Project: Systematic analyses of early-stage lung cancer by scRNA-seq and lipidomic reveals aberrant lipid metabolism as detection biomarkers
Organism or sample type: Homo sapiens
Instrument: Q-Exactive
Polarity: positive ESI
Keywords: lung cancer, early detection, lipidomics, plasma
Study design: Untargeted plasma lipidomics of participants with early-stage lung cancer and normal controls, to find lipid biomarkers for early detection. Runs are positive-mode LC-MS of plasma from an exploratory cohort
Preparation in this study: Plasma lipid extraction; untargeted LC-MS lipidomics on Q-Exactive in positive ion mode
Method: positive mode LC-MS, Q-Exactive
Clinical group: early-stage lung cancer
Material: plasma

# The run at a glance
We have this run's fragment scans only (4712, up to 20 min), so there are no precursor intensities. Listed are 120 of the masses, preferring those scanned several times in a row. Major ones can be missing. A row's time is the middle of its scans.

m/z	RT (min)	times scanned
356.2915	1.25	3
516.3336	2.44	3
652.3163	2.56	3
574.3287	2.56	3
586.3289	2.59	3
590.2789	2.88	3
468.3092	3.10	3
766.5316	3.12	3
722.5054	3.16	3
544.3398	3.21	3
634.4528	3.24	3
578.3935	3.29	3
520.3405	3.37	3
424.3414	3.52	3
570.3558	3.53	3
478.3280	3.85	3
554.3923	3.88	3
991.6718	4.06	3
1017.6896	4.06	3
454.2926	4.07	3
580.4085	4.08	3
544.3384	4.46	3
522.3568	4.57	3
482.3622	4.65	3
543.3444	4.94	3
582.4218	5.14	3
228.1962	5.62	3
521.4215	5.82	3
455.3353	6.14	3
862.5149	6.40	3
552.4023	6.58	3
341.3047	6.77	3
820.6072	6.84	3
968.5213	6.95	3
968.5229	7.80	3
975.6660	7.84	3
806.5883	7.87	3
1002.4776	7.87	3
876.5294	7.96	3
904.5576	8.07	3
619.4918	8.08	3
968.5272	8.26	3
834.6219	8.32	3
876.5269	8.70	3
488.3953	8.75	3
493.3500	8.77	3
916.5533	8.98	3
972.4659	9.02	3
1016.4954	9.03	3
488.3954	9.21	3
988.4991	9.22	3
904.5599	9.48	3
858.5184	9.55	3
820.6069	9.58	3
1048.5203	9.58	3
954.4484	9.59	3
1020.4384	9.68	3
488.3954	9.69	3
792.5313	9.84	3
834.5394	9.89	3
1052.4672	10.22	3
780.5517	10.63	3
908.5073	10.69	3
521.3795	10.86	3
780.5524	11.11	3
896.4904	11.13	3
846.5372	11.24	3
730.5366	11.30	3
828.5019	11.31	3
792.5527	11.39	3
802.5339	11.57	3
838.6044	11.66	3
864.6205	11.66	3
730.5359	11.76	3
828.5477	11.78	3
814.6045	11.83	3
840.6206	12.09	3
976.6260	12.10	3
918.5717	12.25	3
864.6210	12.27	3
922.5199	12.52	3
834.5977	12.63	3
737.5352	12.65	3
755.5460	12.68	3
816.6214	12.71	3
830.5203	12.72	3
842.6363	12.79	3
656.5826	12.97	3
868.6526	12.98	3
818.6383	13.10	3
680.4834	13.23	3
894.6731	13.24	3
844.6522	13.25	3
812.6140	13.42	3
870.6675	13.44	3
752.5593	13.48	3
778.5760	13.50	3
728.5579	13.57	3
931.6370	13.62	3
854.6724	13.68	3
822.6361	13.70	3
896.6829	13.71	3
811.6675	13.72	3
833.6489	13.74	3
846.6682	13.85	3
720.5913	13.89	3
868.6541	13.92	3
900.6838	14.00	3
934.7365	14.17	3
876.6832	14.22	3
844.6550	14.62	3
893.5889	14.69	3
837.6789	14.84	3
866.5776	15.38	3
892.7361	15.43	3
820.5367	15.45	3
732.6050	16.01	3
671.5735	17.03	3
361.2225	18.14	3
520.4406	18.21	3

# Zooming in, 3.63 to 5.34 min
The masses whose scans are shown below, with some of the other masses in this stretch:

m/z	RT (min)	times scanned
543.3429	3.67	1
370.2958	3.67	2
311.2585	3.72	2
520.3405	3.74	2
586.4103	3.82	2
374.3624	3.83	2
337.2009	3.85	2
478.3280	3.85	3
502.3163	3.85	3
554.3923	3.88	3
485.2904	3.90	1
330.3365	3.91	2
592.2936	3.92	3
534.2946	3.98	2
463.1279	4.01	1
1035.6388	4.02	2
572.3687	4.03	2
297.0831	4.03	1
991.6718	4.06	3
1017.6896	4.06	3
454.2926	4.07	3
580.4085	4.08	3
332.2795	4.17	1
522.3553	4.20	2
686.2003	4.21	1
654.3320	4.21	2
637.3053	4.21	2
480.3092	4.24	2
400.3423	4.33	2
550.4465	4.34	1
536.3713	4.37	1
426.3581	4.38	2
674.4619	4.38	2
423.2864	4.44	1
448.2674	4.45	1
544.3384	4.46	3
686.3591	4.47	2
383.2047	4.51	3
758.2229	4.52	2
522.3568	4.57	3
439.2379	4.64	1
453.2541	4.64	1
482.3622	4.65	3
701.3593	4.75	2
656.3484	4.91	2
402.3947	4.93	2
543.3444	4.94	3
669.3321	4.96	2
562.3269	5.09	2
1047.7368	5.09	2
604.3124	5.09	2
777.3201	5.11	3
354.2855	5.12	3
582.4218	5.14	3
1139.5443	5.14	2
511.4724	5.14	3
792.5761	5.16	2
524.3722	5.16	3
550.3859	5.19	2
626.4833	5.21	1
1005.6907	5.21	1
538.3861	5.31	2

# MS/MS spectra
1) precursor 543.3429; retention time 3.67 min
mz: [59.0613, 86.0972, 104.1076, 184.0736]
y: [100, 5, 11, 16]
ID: Composition C31H47N2O6+; not identified further. This ion alone may not settle the call.
Annotated peaks: 104.1076 C5H14NO+ | 86.0972 C5H12N+ | 59.0613 C2H7N2+

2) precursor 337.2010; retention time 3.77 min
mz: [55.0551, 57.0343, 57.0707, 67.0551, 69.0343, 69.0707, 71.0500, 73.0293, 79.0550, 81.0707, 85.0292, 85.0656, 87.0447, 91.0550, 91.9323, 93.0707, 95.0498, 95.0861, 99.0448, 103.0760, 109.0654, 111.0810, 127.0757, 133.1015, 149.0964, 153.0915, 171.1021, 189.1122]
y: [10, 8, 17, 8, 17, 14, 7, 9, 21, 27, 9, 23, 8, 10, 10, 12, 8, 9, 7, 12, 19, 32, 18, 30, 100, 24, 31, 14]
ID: Likely formula C19H28O5 ([M+H]+, ion C19H29O5+).
Annotated peaks: 189.1122 C9H17O4+ | 171.1021 C9H15O3+ | 153.0915 C9H13O2+ | 149.0964 C10H13O+ | 133.1015 C10H13+ | 127.0757 C7H11O2+ | 111.0810 C7H11O+ | 109.0654 C7H9O+ | 103.0760 C5H11O2+ | 99.0448 C5H7O2+ | 95.0861 C7H11+ | 95.0498 C6H7O+ | 93.0707 C7H9+ | 91.0550 C7H7+ | 87.0447 C4H7O2+ | 85.0656 C5H9O+ | 85.0292 C4H5O2+ | 81.0707 C6H9+ | 79.0550 C6H7+ | 73.0293 C3H5O2+ | 71.0500 C4H7O+ | 69.0707 C5H9+ | 69.0343 C4H5O+ | 67.0551 C5H7+ | 57.0707 C4H9+ | 57.0343 C3H5O+ | 55.0551 C4H7+

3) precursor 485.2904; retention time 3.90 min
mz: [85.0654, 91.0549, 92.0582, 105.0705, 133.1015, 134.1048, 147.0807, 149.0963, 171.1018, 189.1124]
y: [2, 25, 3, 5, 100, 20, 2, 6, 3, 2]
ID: Level 3: C29H40O6 | [M+H]+ | CCCc1ccc(C2OC(C(O)CO)C3OC(c4ccc(CCC)cc4)OC(CCC)C3O2)cc1 or isomer. Class: Benzenoids / Benzene and substituted derivatives.
Annotated peaks: 149.0963 C10H13O+ | 147.0807 C10H11O+ | 133.1015 C10H13+ | 105.0705 C8H9+ | 91.0549 C7H7+

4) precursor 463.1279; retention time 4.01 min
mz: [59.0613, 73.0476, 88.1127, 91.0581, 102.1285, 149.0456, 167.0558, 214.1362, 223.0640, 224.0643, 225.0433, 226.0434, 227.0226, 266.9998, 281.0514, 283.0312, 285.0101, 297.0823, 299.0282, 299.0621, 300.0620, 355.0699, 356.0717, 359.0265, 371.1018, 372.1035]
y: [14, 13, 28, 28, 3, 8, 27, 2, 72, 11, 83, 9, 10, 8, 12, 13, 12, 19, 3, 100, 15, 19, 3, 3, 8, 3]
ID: C23H25F3N2O5S, [M+H-2H2O]+, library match (level 2). SMILES CC1CN(c2ccc(OC(F)(F)F)cc2)CC(C)N1S(=O)(=O)c1cccc2c1CC(C(=O)O)C2.
Annotated peaks: 355.0699 C19H10F3N2O2+ | 297.0823 C20H10FN2+ | 91.0581 C4H11S+

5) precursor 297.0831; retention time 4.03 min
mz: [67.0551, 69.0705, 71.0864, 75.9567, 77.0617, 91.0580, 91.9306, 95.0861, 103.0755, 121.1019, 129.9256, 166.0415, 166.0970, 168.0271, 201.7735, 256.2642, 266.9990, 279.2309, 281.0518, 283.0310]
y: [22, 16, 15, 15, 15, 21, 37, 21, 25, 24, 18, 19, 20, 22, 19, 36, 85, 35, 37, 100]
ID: Likely metal adduct ion. A better scan would help confirm this.

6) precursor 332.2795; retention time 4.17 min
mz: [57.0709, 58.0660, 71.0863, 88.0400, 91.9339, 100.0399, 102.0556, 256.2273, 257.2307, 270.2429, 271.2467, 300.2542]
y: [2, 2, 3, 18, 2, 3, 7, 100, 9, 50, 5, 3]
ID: Likely formula C18H37NO4 ([M+H]+, ion C18H38NO4+). Class: Carboxylic acids and derivatives.
Annotated peaks: 270.2429 C16H32NO2+ loss of C2H6O2 | 256.2273 C15H30NO2+ loss of C3H8O2 | 102.0556 C4H8NO2+ | 88.0400 C3H6NO2+

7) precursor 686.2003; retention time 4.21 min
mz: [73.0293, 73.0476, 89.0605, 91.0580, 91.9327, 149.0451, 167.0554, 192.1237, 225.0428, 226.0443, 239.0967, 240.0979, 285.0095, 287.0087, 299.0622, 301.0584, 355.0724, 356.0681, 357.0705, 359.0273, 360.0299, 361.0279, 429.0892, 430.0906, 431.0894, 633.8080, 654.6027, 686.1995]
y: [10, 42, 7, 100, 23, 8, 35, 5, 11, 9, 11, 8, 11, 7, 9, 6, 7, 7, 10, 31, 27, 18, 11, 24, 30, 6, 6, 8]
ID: Likely siloxane background ion.

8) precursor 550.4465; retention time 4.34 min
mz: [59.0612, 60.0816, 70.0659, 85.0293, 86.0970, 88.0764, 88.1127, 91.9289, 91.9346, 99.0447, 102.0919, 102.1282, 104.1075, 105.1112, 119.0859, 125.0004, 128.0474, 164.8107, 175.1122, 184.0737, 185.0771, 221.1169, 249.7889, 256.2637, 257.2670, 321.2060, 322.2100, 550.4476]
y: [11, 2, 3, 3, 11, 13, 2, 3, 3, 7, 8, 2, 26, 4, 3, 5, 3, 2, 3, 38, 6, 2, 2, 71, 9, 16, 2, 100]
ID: Small ions: 104.1075 C5H14NO+, 88.0764 C4H10NO+, 86.0970 C5H12N+, 59.0612 C2H7N2+. Commonly read as 104.1075 (choline), though other structures fit.

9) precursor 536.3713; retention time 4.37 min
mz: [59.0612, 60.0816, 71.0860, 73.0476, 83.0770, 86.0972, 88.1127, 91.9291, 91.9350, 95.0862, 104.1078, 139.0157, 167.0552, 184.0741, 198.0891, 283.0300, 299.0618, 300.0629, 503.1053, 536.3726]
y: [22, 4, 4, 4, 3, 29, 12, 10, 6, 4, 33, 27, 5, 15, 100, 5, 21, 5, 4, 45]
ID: Composition C27H55NO7P+; not identified further. Class: Glycerophospholipids.
Annotated peaks: 536.3726 precursor | 198.0891 C6H17NO4P+ | 139.0157 C3H8O4P+ | 104.1078 C5H14NO+ | 95.0862 C7H11+ | 88.1127 C5H14N+ | 86.0972 C5H12N+
Possible structures for C27H55NO7P [M]+ (probability): CCCCCCCCC=CCCCCCCCC(=O)OCC(O)COP(=O)(OC)OCC[N+](C)(C)C 47% | CCCCCCCCC=CCCCCCCCC(=O)OC(CO)COP(=O)(OC)OCC[N+](C)(C)C (in silico) 5% | none of these 48%

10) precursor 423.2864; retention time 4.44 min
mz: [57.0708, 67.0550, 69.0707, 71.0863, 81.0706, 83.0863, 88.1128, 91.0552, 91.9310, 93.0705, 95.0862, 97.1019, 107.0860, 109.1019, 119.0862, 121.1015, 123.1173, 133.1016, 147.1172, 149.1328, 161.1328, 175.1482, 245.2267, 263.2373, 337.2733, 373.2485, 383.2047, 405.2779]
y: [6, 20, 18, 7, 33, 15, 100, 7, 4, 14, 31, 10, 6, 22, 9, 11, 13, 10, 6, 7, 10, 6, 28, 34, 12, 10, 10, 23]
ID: C23H39N2O5+ fits the precursor's mass; [M+H]+ of C23H38N2O5. Structure not assigned.
Annotated peaks: 405.2779 C23H37N2O4+ loss of H2O | 373.2485 C22H33N2O3+ | 263.2373 C18H31O+ | 245.2267 C18H29+ | 175.1482 C13H19+ | 161.1328 C12H17+ | 149.1328 C11H17+ | 147.1172 C11H15+ | 133.1016 C10H13+ | 123.1173 C9H15+ | 121.1015 C9H13+ | 119.0862 C9H11+ | 109.1019 C8H13+ | 107.0860 C8H11+ | 97.1019 C7H13+ | 95.0862 C7H11+ | 93.0705 C7H9+ | 91.0552 C7H7+ | 88.1128 C5H14N+ | 83.0863 C6H11+ | 81.0706 C6H9+ | 71.0863 C5H11+ | 69.0707 C5H9+ | 67.0550 C5H7+ | 57.0708 C4H9+

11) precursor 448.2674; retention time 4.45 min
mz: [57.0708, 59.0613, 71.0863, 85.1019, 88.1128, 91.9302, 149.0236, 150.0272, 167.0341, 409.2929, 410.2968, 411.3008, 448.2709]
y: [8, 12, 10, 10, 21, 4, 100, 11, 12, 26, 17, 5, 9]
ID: Small ions: 88.1128 C5H14N+, 85.1019 C6H13+, 71.0863 C5H11+, 59.0613 C2H7N2+, 57.0708 C4H9+.

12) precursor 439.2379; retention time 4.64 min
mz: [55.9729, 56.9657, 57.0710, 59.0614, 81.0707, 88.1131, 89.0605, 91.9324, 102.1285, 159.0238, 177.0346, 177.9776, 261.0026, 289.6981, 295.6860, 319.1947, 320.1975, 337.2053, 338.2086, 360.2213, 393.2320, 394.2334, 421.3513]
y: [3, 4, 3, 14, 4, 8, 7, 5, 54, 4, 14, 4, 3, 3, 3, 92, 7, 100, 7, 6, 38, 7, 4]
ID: Neutral losses: CH2O2 to 393.2320. Formula candidates: C29H31N2O2+, score 0.79; C21H35N4O4S+, score 0.12. Top candidate: [M+H]+ of C29H30N2O2. Under C29H31N2O2+: assigned product ions: 393.2320 C28H29N2+, 102.1285 C6H16N+, 88.1131 C5H14N+, 59.0614 C2H7N2+.

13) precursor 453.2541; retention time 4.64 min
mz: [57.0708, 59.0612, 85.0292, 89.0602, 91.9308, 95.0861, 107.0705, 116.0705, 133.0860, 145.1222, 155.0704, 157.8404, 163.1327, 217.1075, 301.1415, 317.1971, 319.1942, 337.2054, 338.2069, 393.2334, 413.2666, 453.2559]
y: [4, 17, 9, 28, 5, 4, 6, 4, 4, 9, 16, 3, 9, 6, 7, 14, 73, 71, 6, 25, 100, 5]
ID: Neutral losses: C2H4O2 to 393.2334. Small ions: 163.1327 C8H19O3+, 107.0705 C4H11O3+, 89.0602 C4H9O2+, 85.0292 C4H5O2+, 59.0612 C2H7N2+. Commonly read as 89.0602 (polyethylene glycol unit), though other structures fit.

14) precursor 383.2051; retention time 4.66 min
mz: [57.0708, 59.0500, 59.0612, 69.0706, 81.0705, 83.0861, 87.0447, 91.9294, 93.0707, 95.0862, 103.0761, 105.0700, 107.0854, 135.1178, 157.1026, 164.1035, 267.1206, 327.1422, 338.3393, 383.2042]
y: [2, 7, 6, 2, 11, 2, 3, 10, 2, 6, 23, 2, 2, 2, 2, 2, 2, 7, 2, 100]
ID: Likely Tributyl citrate, CCCCOC(=O)CC(O)(CC(=O)OCCCC)C(=O)OCCCC (C18H32O7, [M+Na]+). Class: Carboxylic acids and derivatives. This ion alone may not settle the call.
Annotated peaks: 383.2042 precursor | 327.1422 C14H24NaO7+ loss of C4H8 | 267.1206 C12H20NaO5+ | 157.1026 C12H13+ | 135.1178 C10H15+ | 107.0854 C8H11+ | 105.0700 C8H9+ | 103.0761 C5H11O2+ from *C(=O)OCCCC | 95.0862 C7H11+ | 93.0707 C7H9+ | 87.0447 C4H7O2+ | 83.0861 C6H11+ | 81.0705 C6H9+ | 69.0706 C5H9+ | 59.0500 C3H7O+ | 57.0708 C4H9+ from *CCCC

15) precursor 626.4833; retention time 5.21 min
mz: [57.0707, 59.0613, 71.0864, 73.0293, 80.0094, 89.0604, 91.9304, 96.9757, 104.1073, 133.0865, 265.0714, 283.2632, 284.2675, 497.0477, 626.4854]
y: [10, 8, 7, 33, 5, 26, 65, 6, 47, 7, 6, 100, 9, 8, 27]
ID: Composition C32H68NO10+; not identified further. Class: Fatty Acyls.
Annotated peaks: 626.4854 precursor | 283.2632 C18H35O2+ | 133.0865 C6H13O3+ | 89.0604 C4H9O2+ | 73.0293 C3H5O2+ | 71.0864 C5H11+ | 57.0707 C4H9+

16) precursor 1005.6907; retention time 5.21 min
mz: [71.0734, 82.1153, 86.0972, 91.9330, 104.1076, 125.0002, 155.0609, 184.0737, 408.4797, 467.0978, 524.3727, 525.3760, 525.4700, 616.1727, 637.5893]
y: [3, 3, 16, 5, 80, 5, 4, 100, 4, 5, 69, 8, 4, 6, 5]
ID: Small ions: 104.1076 C5H14NO+, 86.0972 C5H12N+. Commonly read as 104.1076 (choline), though other structures fit.

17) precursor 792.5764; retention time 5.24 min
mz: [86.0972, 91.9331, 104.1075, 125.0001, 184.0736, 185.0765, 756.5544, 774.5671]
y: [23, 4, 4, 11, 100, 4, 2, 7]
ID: [M+H]+ of PC 34:1;O2, C42H82NO10P.
Annotated peaks: 774.5671 C42H81NO9P+ loss of H2O | 125.0001 C2H6O4P+ | 104.1075 C5H14NO+ | 86.0972 C5H12N+

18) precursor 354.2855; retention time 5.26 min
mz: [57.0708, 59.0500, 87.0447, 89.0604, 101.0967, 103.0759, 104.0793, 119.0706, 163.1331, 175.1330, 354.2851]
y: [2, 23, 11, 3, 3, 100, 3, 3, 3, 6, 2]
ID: Likely formula C17H36O6 ([M+NH4]+, ion C17H40NO6+). Class: Organooxygen compounds.
Annotated peaks: 354.2851 precursor | 175.1330 C9H19O3+ | 103.0759 C5H11O2+ | 87.0447 C4H7O2+ | 59.0500 C3H7O+
Possible structures for C17H36O6 [M+NH4]+ (probability): CCCCOCCOCCOCOCCOCCOCCCC 42% | none of these 58%

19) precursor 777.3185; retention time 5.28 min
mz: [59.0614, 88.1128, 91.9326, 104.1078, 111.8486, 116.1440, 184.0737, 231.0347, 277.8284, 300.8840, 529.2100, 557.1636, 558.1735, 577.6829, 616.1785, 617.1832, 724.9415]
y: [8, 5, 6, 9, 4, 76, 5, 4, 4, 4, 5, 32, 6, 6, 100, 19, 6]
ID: Small ions: 116.1440 C7H18N+, 104.1078 C5H14NO+, 88.1128 C5H14N+, 59.0614 C2H7N2+.

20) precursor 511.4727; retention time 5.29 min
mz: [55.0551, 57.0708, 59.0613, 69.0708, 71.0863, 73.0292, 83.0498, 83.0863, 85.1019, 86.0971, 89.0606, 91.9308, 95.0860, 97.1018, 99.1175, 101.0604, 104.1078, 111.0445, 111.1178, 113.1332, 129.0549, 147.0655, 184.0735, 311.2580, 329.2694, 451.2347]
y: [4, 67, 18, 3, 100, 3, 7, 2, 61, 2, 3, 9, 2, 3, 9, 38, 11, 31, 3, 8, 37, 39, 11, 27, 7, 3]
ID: Composition C32H63O4+; not identified further. Class: Fatty Acyls.
Annotated peaks: 329.2694 C19H37O4+ | 311.2580 C19H35O3+ | 147.0655 C6H11O4+ | 129.0549 C6H9O3+ | 113.1332 C8H17+ | 111.0445 C6H7O2+ | 101.0604 C5H9O2+ | 99.1175 C7H15+ | 85.1019 C6H13+ | 83.0498 C5H7O+ | 71.0863 C5H11+ | 57.0708 C4H9+

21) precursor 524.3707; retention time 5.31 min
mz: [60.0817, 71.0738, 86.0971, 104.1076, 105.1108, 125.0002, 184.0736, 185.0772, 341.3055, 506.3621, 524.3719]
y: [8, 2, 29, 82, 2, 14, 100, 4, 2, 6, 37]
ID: lysophosphatidylcholine; LPC 18:0; C26H54NO7P; [M+H]+. Branching and the place of the chain on the backbone are not determined.
Annotated peaks: 524.3719 precursor | 506.3621 C26H53NO6P+ loss of H2O | 125.0002 C2H6O4P+ | 104.1076 C5H14NO+ | 86.0971 C5H12N+ | 60.0817 C3H10N+

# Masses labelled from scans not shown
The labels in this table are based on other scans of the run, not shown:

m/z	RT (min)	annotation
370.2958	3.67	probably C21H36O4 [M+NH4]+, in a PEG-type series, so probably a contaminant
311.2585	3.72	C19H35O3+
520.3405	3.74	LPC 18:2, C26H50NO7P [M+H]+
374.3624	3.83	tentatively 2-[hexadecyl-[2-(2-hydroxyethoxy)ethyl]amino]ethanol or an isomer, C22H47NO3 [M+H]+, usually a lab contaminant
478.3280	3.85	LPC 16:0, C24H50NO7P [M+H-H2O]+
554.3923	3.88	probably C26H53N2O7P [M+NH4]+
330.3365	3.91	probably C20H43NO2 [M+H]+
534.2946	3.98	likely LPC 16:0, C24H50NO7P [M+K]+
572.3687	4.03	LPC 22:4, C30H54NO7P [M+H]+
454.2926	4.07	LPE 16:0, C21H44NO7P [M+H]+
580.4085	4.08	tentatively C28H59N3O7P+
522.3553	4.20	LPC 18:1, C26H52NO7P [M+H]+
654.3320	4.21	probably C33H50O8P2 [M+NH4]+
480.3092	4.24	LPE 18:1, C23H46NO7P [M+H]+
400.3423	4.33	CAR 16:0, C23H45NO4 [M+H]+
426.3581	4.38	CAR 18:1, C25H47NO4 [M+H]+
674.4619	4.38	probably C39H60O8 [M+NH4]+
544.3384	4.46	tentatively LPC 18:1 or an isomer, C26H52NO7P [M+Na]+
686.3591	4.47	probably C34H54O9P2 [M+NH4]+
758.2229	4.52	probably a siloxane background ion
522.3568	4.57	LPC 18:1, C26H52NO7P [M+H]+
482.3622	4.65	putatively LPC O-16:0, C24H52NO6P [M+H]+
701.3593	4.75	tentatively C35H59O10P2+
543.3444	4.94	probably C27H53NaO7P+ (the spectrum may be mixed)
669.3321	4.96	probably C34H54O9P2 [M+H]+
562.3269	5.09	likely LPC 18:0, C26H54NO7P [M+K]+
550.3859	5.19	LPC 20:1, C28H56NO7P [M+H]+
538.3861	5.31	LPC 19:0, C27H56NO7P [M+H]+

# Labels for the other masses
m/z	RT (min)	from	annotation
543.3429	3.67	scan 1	probably C31H47N2O6+
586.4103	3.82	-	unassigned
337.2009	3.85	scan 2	probably C19H28O5 [M+H]+
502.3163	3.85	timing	probably [M+NH4]+ of the molecule that gives 485.2904 (C29H40O6)
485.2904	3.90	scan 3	tentatively CCCc1ccc(C2OC(C(O)CO)C3OC(c4ccc(CCC)cc4)OC(CCC)C3O2)cc1 or an isomer, C29H40O6 [M+H]+
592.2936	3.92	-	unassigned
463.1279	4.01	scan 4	putatively CC1CN(c2ccc(OC(F)(F)F)cc2)CC(C)N1S(=O)(=O)c1cccc2c1CC(C(=O)O)C2, C23H25F3N2O5S [M+H-2H2O]+
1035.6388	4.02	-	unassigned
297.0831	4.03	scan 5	probably a metal adduct ion
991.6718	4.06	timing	probably [2M+H]+ of the molecule that gives 534.2946 (likely LPC 16:0)
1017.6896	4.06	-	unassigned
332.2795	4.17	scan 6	probably C18H37NO4 [M+H]+
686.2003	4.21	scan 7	probably a siloxane background ion
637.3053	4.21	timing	probably [M+H]+ of the molecule that gives 654.3320 (C33H50O8P2)
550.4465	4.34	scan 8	unassigned
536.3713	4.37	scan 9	C27H55NO7P+
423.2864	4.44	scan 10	probably C23H38N2O5 [M+H]+
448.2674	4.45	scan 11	unassigned
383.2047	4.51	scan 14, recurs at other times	likely Tributyl citrate, C18H32O7 [M+Na]+, usually a lab contaminant (perhaps background, or a peak's tail)
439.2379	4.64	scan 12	unassigned
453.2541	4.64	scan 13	unassigned
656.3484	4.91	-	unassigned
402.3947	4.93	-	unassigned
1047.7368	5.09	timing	probably [2M+H]+ of the molecule that gives 562.3269 (likely LPC 18:0)
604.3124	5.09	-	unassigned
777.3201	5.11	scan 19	unassigned
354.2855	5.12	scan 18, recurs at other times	probably C17H36O6 [M+NH4]+ (perhaps background, or a peak's tail)
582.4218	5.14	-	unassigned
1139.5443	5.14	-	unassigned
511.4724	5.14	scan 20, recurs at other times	C32H63O4+ (perhaps background, or a peak's tail)
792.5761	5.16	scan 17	PC 34:1;O2, C42H82NO10P [M+H]+
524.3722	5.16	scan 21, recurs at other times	LPC 18:0, C26H54NO7P [M+H]+ (perhaps background, or a peak's tail)
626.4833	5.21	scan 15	C32H68NO10+
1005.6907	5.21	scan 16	unassigned

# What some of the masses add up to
- At 3.90 min, 2 masses probably come from one molecule, tentatively CCCc1ccc(C2OC(C(O)CO)C3OC(c4ccc(CCC)cc4)OC(CCC)C3O2)cc1 or an isomer (C29H40O6): 485.2904 [M+H]+ and 502.3163 [M+NH4]+.
- At 3.98 min, 2 masses probably come from one molecule, likely LPC 16:0 (C24H50NO7P): 534.2946 [M+K]+ and 991.6718 [2M+H]+.
- At 4.21 min, 2 masses probably come from one molecule, C33H50O8P2: 654.3320 [M+NH4]+ and 637.3053 [M+H]+.
- At 5.09 min, 2 masses probably come from one molecule, likely LPC 18:0 (C26H54NO7P): 562.3269 [M+K]+ and 1047.7368 [2M+H]+.